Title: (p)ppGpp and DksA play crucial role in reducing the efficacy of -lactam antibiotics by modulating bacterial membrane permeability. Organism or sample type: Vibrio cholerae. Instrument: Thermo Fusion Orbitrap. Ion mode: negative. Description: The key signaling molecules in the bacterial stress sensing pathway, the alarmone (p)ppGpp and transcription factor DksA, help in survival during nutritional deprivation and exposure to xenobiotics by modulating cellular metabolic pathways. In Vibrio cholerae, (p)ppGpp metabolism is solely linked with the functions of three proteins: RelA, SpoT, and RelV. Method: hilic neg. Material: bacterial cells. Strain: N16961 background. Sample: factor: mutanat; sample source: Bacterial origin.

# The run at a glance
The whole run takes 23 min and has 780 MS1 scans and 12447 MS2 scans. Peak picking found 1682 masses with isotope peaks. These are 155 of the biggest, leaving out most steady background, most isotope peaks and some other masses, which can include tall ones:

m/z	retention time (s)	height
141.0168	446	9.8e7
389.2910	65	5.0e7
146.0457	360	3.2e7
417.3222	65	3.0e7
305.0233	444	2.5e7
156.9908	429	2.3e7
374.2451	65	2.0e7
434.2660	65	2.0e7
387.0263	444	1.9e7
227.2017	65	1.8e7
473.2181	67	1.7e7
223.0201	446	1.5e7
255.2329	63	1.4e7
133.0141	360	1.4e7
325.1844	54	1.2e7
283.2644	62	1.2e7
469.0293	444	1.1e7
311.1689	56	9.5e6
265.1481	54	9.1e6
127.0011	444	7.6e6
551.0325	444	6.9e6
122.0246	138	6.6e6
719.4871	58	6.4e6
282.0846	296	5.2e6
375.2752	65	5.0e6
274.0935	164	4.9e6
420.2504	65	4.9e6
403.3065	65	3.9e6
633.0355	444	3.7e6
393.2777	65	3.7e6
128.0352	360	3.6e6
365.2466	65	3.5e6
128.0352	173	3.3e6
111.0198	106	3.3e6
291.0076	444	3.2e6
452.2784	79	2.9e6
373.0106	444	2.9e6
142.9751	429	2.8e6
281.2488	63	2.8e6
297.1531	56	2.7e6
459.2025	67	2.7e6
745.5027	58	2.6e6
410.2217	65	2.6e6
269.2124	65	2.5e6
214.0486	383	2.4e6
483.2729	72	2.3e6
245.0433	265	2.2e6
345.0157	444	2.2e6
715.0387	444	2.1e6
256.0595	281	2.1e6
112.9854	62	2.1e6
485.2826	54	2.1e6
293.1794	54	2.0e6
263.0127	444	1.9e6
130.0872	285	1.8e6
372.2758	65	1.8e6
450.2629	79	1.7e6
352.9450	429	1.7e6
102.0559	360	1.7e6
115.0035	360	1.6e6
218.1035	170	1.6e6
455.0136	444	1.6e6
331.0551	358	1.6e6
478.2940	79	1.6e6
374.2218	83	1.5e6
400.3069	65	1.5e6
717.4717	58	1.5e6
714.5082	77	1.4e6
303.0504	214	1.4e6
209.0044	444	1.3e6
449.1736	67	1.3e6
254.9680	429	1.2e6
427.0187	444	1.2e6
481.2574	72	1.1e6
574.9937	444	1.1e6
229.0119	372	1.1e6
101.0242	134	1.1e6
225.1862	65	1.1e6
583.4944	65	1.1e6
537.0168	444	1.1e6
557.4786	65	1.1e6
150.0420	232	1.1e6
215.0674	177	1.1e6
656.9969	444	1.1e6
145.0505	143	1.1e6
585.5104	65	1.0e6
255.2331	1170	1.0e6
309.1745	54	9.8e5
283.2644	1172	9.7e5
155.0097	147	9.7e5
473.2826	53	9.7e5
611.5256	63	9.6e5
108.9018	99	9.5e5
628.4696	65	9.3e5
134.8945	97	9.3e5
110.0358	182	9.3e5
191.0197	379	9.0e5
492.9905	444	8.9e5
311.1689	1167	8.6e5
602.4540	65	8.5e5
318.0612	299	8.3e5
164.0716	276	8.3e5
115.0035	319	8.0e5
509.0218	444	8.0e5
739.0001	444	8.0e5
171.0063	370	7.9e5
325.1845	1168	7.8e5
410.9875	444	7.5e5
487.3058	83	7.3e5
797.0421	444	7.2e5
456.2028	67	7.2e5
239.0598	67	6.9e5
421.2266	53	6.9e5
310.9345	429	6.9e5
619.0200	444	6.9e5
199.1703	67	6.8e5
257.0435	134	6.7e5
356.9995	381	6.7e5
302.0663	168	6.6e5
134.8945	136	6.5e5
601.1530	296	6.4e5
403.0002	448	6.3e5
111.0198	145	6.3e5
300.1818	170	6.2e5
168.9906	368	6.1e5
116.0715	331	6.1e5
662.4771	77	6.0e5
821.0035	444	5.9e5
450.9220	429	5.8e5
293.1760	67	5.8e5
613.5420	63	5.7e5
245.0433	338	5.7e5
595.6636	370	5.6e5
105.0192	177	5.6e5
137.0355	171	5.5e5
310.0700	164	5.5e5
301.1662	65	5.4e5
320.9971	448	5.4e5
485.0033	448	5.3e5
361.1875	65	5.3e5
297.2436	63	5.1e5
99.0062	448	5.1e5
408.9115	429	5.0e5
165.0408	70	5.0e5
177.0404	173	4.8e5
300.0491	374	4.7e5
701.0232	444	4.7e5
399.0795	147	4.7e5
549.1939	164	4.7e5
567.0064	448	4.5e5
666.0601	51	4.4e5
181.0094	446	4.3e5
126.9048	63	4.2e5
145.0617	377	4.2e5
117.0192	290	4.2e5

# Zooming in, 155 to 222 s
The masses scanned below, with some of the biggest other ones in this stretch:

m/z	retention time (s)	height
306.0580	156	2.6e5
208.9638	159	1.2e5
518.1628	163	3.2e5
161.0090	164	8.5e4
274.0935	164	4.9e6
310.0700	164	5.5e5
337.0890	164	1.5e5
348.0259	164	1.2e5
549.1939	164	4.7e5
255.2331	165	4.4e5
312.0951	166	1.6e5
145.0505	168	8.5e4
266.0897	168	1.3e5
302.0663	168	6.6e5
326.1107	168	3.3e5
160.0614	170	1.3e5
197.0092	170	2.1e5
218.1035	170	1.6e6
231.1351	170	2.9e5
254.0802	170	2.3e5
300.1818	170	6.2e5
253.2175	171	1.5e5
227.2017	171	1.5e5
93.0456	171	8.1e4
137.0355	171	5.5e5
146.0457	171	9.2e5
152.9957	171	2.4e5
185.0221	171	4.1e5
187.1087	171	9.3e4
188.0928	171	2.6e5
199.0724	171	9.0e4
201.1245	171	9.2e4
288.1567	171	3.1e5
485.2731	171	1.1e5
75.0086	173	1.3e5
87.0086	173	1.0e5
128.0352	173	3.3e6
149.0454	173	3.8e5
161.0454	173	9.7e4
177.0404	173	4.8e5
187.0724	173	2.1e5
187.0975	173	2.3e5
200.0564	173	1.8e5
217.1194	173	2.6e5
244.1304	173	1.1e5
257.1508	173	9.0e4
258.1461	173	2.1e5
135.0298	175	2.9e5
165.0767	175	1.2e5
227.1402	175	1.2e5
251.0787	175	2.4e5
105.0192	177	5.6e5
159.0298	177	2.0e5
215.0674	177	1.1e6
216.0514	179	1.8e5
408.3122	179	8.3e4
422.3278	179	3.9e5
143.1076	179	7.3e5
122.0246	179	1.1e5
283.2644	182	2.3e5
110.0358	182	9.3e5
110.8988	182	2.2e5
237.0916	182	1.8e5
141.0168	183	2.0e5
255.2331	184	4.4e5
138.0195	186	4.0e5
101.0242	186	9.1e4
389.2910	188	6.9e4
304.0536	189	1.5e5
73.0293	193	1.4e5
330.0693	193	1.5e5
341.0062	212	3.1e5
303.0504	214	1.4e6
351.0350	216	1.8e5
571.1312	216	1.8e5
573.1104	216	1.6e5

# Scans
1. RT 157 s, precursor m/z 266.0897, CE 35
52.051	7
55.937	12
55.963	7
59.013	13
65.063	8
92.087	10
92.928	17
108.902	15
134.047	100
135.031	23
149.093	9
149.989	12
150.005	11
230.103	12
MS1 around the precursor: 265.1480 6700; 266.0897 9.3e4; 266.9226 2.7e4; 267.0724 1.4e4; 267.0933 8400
[M-H]- of C10H13N5O4; best candidate, uncertain: Adenosine, Nc1ncnc2c1ncn2C1OC(CO)C(O)C1O. Another ion of the same compound would help confirm this. Confidence 0.67.
Assigned peaks:
- 135.031 C5H3N4O-
- 134.047 C5H4N5-
- 59.013 C2H3O2-

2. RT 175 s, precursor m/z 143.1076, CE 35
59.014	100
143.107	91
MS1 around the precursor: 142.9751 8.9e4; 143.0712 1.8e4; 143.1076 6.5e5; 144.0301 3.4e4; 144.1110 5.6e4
Likely formula C8H16O2 ([M-H]-, ion C8H15O2-). Confidence 0.78.
Assigned peaks:
- 143.107 C8H15O2- (precursor)
- 59.014 C2H3O2- (loss of C6H12)
Chance of each structure for C8H16O2 [M-H]-:
- Hexyl acetate, CCCCCCOC(C)=O 25%
- none of these 75%

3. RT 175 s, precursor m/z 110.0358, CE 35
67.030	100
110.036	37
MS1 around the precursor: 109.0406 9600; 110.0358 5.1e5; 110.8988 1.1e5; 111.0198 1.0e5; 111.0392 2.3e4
Likely formula C4H5N3O ([M-H]-, ion C4H4N3O-). This scan alone may not settle the call. Confidence 0.90.
Assigned peaks:
- 110.036 C4H4N3O- (precursor)
- 67.030 C3H3N2- (loss of HNCO)
Chance of each structure for C4H5N3O [M-H]-:
- Cytosine, N=c1ccnc(O)[nH]1 13%
- Isocytosine, Nc1nc(=O)cc[nH]1 6%
- none of these 81%

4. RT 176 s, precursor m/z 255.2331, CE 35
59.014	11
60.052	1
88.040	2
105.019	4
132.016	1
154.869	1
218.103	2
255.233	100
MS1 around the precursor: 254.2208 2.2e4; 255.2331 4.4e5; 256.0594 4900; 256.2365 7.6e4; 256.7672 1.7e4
Ion formula C16H31O2-; adduct and structure open. Confidence 0.99.
Assigned peaks:
- 255.233 C16H31O2- (precursor)
- 59.014 C2H3O2-
Chance of each structure for C16H32O2 [M-H]-:
- Palmitic acid, CCCCCCCCCCCCCCCC(=O)O 19%
- 3,7,11-trimethyltridecanoic acid, CCC(C)CCCC(C)CCCC(C)CC(=O)O 6%
- none of these 75%

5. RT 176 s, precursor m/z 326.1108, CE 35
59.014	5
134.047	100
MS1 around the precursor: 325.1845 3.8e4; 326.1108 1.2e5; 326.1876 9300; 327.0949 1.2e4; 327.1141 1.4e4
[M+CH3COO]- of C10H13N5O4, probably Adenosine, Nc1ncnc2c1ncn2C1OC(CO)C(O)C1O. Confidence 0.72.
Assigned peaks:
- 134.047 C5H4N5- deprotonated adenine
- 59.014 C2H3O2-
Chance of each structure for C10H13N5O4 [M+CH3COO]-:
- Adenosine, Nc1ncnc2c1ncn2C1OC(CO)C(O)C1O 72%
- none of these 28%

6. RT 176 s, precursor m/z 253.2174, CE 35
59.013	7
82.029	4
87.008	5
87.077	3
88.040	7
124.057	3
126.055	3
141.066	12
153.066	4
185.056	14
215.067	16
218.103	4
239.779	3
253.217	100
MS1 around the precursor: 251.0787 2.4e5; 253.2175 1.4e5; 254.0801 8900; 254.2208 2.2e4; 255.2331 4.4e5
Ion formula C16H29O2-; adduct and structure open.

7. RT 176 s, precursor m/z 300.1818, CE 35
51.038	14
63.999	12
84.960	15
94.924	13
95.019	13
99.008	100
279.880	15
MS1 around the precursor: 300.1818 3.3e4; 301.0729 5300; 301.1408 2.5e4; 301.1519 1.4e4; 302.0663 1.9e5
Ion formula probably C15H26NO5-. Confidence 0.65.
Assigned peaks:
- 99.008 C4H3O3-

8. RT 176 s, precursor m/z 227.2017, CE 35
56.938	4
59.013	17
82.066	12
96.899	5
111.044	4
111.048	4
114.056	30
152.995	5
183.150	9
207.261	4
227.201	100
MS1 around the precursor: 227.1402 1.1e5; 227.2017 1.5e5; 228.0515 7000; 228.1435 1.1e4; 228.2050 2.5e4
Likely formula C14H28O2 ([M-H]-, ion C14H27O2-).

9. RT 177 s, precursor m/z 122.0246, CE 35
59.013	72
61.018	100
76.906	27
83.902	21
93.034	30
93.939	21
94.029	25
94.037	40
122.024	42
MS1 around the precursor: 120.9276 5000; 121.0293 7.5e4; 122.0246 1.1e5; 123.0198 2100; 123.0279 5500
Ion formula probably C6H4NO2-. This scan alone may not settle the call.

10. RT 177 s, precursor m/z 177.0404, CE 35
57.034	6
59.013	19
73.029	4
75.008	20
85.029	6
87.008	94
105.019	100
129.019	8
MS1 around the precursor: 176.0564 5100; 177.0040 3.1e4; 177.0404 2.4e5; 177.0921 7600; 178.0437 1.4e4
Ion formula C6H9O6-; adduct and structure open. Confidence 1.00.
Assigned peaks:
- 129.019 C5H5O4- (loss of CH4O2)
- 105.019 C3H5O4- (loss of C3H4O2)
- 87.008 C3H3O3- (loss of C3H6O3)
- 85.029 C4H5O2- (loss of C2H4O4)
- 75.008 C2H3O3-
- 73.029 C3H5O2-
- 59.013 C2H3O2-
- 57.034 C3H5O-

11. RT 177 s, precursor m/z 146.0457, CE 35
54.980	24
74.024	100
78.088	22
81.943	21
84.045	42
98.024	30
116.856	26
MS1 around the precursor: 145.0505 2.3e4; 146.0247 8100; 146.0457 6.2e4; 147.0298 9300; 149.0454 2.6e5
Ion formula C5H8NO4-; adduct and structure open. Possibly formed in the source. Confidence 0.99.
Assigned peaks:
- 98.024 C4H4NO2- (loss of CH4O2)
- 84.045 C4H6NO- (loss of CH2O3)
- 74.024 C2H4NO2- (loss of C3H4O2)

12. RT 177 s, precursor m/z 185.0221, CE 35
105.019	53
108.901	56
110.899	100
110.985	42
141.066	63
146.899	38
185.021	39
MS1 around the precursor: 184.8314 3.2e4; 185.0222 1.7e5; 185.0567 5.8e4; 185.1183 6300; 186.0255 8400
Reads as inorganic or metal-containing ion. Confidence 0.80.

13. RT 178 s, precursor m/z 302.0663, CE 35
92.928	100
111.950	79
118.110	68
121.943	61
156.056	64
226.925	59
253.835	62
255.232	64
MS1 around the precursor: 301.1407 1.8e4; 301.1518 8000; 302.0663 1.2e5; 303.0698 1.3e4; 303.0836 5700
Comes out with scan 5, and together they fit one molecule, C10H13N5O4, as [M+CH3COO]- there and [M+Cl]- here. Going by this scan only: Reads as inorganic or metal-containing ion. Confidence 0.65.

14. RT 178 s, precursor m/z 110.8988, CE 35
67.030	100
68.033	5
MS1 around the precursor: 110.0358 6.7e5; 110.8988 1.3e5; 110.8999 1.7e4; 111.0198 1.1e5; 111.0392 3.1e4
Reads as inorganic or metal-containing ion. This scan alone may not settle the call. Confidence 0.78. The spectrum may be mixed.

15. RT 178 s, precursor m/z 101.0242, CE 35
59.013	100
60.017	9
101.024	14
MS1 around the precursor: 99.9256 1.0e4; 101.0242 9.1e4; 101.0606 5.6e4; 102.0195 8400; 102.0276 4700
Ion formula C4H5O3-; adduct and structure open. Confidence 0.97.
Assigned peaks:
- 101.024 C4H5O3- (precursor)
- 59.013 C2H3O2- (loss of C2H2O)

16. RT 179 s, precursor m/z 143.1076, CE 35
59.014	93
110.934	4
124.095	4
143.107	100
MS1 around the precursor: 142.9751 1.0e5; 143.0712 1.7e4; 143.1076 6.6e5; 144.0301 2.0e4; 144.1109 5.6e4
Likely formula C8H16O2 ([M-H]-, ion C8H15O2-). Confidence 0.79.
Assigned peaks:
- 143.107 C8H15O2- (precursor)
- 59.014 C2H3O2- (loss of C6H12)
Chance of each structure for C8H16O2 [M-H]-:
- Hexyl acetate, CCCCCCOC(C)=O 9%
- octanoate, CCCCCCCC(=O)O 9%
- none of these 82%

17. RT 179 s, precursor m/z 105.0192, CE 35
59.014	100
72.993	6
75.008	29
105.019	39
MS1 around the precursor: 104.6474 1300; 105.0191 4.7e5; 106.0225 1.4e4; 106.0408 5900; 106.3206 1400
Ion formula C3H5O4-; adduct and structure open. Confidence 1.00.
Assigned peaks:
- 105.019 C3H5O4- (precursor)
- 75.008 C2H3O3- (loss of CH2O)
- 72.993 C2HO3- (loss of CH4O)
- 59.014 C2H3O2- (loss of CH2O2)

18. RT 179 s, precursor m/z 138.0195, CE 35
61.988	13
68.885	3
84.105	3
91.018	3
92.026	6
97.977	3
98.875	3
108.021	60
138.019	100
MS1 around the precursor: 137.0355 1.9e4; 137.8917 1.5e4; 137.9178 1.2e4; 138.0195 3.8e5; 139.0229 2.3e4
Ion formula C6H4NO3-; adduct and structure open.

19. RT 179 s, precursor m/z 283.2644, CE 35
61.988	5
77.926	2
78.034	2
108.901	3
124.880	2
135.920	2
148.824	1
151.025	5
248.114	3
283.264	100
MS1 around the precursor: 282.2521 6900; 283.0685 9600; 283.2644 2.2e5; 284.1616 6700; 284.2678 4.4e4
Ion formula probably C18H35O2-.

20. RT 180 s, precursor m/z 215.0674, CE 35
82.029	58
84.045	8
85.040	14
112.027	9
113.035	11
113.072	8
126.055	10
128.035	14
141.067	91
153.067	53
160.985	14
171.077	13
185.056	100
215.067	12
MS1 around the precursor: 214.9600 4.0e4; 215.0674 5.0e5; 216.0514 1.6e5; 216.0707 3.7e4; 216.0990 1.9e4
Ion formula C8H11N2O5-; adduct and structure open. Confidence 1.00.
Assigned peaks:
- 215.067 C8H11N2O5- (precursor)
- 185.056 C7H9N2O4- (loss of CH2O)
- 171.077 C7H11N2O3- (loss of CO2)
- 153.067 C7H9N2O2- (loss of CH2O3)
- 141.067 C6H9N2O2- (loss of C2H2O3)
- 128.035 C5H6NO3- (loss of C3H5NO2)
- 126.055 C6H8NO2- (loss of C2H3NO3)
- 113.072 C5H9N2O-
- 113.035 C4H5N2O2-
- 85.040 C3H5N2O-
- 84.045 C4H6NO-
- 82.029 C4H4NO-

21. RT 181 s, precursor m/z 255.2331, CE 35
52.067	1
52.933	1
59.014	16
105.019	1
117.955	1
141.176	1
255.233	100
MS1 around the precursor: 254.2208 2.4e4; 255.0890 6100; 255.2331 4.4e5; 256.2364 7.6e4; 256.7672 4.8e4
Ion formula C16H31O2-; adduct and structure open. Confidence 0.94.
Assigned peaks:
- 255.233 C16H31O2- (precursor)
- 59.014 C2H3O2-
Chance of each structure for C16H32O2 [M-H]-:
- tetradecan-2-yl acetate, CCCCCCCCCCCCC(C)OC(C)=O 8%
- Tetradecyl acetate, CCCCCCCCCCCCCCOC(C)=O 5%
- tetradecan-6-yl acetate, CCCCCCCCC(CCCCC)OC(C)=O 4%
- tetradecan-7-yl acetate, CCCCCCCC(CCCCCC)OC(C)=O 4%
- none of these 79%

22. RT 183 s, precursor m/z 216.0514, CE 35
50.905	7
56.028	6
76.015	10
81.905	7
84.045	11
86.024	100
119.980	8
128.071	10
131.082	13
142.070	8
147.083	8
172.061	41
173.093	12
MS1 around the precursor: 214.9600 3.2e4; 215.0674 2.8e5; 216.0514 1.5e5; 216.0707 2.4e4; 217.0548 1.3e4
Likely formula C8H11NO6 ([M-H]-, ion C8H10NO6-). Confidence 0.95. Likely class: Carboxylic acids and derivatives.
Assigned peaks:
- 172.061 C7H10NO4- (loss of CO2)
- 128.071 C6H10NO2- (loss of C2O4)
- 86.024 C3H4NO2-
- 84.045 C4H6NO-
Chance of each structure for C8H11NO6 [M-H]-:
- 2-(2-oxopropanoylamino)pentanedioic acid, CC(=O)C(=O)NC(CCC(=O)O)C(=O)O 34%
- O=C(O)CCCNC(=O)C(=O)CC(=O)O (in silico) 13%
- none of these 53%

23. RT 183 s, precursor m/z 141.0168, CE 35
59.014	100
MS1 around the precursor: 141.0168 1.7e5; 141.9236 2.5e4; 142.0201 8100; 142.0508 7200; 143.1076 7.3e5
Level 4: C4H5F3O2 | [M-H]-.
Assigned peaks:
- 59.014 C2H3O2- (loss of C2HF3)

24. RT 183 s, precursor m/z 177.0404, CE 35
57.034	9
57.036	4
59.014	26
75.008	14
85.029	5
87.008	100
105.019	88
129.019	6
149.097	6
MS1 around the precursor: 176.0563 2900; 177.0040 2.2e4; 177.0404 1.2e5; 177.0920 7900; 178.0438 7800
Ion formula C6H9O6-; adduct and structure open. Confidence 1.00.
Assigned peaks:
- 129.019 C5H5O4- (loss of CH4O2)
- 105.019 C3H5O4- (loss of C3H4O2)
- 87.008 C3H3O3- (loss of C3H6O3)
- 85.029 C4H5O2- (loss of C2H4O4)
- 75.008 C2H3O3-
- 59.014 C2H3O2-
- 57.034 C3H5O-

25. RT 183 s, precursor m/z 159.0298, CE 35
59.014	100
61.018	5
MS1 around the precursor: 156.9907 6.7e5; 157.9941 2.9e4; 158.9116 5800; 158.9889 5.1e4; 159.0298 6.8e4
Ion formula C6H7O5-; adduct and structure open. Confidence 1.00.
Assigned peaks:
- 59.014 C2H3O2-

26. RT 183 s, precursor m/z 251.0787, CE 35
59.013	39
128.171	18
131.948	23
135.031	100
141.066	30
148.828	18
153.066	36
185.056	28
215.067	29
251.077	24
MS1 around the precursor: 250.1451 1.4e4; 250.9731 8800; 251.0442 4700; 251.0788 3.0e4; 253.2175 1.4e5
Likely formula C10H12N4O4 ([M-H]-, ion C10H11N4O4-). Confidence 0.96.
Assigned peaks:
- 251.077 C10H11N4O4- (precursor)
- 185.056 C7H9N2O4- (loss of C3H2N2)
- 153.066 C7H9N2O2- (loss of C3H2N2O2)
- 141.066 C6H9N2O2-
- 135.031 C5H3N4O-
- 59.013 C2H3O2-
Chance of each structure for C10H12N4O4 [M-H]-:
- Deoxyinosine, O=c1[nH]cnc2c1ncn2C1CC(O)C(CO)O1 25%
- none of these 75%

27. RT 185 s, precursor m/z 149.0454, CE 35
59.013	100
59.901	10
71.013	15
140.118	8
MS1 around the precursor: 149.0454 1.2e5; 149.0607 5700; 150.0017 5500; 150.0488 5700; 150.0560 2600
Likely formula C5H10O5 ([M-H]-, ion C5H9O5-). Confidence 0.91.
Assigned peaks:
- 71.013 C3H3O2- (loss of C2H6O3)
- 59.013 C2H3O2- (loss of C3H6O3)

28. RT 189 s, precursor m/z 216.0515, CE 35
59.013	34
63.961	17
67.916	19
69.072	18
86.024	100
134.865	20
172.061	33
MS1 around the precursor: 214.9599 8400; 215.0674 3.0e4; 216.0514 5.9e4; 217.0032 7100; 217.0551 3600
Ion formula C8H10NO6-; adduct and structure open. Confidence 0.95.
Assigned peaks:
- 172.061 C7H10NO4- (loss of CO2)
- 86.024 C3H4NO2-
- 59.013 C2H3O2-

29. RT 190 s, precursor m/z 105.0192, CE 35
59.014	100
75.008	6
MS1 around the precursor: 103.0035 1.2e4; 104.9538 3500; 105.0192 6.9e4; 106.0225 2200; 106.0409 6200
Ion formula C3H5O4-; adduct and structure open. Confidence 0.95.
Assigned peaks:
- 75.008 C2H3O3- (loss of CH2O)
- 59.014 C2H3O2- (loss of CH2O2)

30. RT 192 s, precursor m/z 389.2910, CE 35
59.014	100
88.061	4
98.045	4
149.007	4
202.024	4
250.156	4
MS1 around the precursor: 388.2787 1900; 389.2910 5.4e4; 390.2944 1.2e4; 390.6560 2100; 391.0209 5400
Ion formula C21H41O6-; adduct and structure open. Confidence 0.94.
Assigned peaks:
- 59.014 C2H3O2-

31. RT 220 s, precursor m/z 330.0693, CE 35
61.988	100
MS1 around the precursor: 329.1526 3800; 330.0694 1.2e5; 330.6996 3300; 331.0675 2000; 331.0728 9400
Precursor ion composition C10H12N5O8-; no structure assigned.

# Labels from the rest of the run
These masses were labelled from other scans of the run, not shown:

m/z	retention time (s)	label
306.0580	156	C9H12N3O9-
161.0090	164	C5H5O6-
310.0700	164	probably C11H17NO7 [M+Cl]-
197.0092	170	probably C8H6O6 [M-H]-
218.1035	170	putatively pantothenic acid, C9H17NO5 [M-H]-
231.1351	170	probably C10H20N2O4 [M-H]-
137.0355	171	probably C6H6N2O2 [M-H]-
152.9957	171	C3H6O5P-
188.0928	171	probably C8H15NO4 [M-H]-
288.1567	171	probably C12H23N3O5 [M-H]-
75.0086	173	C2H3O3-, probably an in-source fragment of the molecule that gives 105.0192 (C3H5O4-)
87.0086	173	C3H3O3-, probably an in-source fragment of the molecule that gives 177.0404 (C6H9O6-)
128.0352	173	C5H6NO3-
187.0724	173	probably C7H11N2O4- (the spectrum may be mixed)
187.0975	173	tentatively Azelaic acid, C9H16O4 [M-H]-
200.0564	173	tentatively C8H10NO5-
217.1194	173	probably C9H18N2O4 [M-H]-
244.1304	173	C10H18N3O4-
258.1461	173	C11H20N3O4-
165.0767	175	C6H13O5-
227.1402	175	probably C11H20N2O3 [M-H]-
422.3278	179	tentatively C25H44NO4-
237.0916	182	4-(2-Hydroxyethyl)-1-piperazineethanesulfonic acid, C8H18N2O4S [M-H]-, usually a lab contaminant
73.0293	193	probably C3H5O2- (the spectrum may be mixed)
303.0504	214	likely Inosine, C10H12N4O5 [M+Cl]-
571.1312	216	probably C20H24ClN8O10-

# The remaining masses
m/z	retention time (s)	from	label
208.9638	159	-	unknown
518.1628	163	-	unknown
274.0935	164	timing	probably [M-H]- of the molecule that gives 310.0700 (C11H17NO7)
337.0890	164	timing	probably [M+NO3]- of the molecule that gives 310.0700 (C11H17NO7)
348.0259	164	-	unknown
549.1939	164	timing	probably [2M-H]- of the molecule that gives 310.0700 (C11H17NO7)
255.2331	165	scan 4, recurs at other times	C16H31O2- (perhaps background, or a peak's tail)
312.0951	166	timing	probably [M+HCOO]- of the molecule that gives 326.1107 (likely Adenosine)
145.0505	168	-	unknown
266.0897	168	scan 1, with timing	probably [M-H]- of the molecule that gives 326.1107 (likely Adenosine)
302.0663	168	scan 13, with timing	probably [M+Cl]- of the molecule that gives 326.1107 (likely Adenosine)
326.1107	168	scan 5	likely Adenosine, C10H13N5O4 [M+CH3COO]-
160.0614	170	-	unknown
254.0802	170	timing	probably [M+Cl]- of the molecule that gives 218.1035 (putatively pantothenic acid)
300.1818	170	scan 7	tentatively C15H26NO5-
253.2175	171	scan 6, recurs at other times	probably C16H29O2- (perhaps background, or a peak's tail)
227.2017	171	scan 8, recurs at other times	probably C14H28O2 [M-H]- (perhaps background, or a peak's tail)
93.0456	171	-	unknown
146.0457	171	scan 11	C5H8NO4-
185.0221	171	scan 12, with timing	probably [M+Cl]- of the molecule that gives 149.0454 (C5H10O5)
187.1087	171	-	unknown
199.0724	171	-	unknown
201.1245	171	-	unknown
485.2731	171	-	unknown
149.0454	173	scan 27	probably C5H10O5 [M-H]-
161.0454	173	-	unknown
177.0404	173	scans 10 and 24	C6H9O6-
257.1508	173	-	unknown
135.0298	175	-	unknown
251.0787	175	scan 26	probably C10H12N4O4 [M-H]-
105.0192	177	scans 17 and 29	C3H5O4-
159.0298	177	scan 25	C6H7O5-
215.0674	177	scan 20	C8H11N2O5-
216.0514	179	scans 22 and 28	probably C8H11NO6 [M-H]-
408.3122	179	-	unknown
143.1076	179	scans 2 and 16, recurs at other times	probably C8H16O2 [M-H]- (perhaps background, or a peak's tail)
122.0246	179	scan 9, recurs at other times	tentatively C6H4NO2- (perhaps background, or a peak's tail)
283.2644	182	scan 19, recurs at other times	tentatively C18H35O2- (perhaps background, or a peak's tail)
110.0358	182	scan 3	probably C4H5N3O [M-H]-
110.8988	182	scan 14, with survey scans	probably an isotope peak of 108.9018
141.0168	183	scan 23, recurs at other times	probably C4H5F3O2 [M-H]- (perhaps background, or a peak's tail)
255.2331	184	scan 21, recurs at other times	C16H31O2- (perhaps background, or a peak's tail)
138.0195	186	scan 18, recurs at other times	probably C6H4NO3- (perhaps background, or a peak's tail)
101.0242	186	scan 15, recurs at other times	C4H5O3- (perhaps background, or a peak's tail)
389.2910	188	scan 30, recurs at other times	C21H41O6- (perhaps background, or a peak's tail)
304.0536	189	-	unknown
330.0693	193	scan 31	C10H12N5O8-
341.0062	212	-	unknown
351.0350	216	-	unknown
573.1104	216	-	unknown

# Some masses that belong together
- At 164 s, 4 masses probably come from one molecule, C11H17NO7: 310.0700 [M+Cl]-, 274.0935 [M-H]-, 337.0890 [M+NO3]- and 549.1939 [2M-H]-.
- At 168 s, 4 masses probably come from one molecule, likely Adenosine (C10H13N5O4): 326.1107 [M+CH3COO]-, 266.0897 [M-H]-, 312.0951 [M+HCOO]- and 302.0663 [M+Cl]-.
- At 170 s, 2 masses probably come from one molecule, putatively pantothenic acid (C9H17NO5): 218.1035 [M-H]- and 254.0802 [M+Cl]-.
- At 173 s, 2 masses probably come from one molecule, C5H10O5: 149.0454 [M-H]- and 185.0221 [M+Cl]-.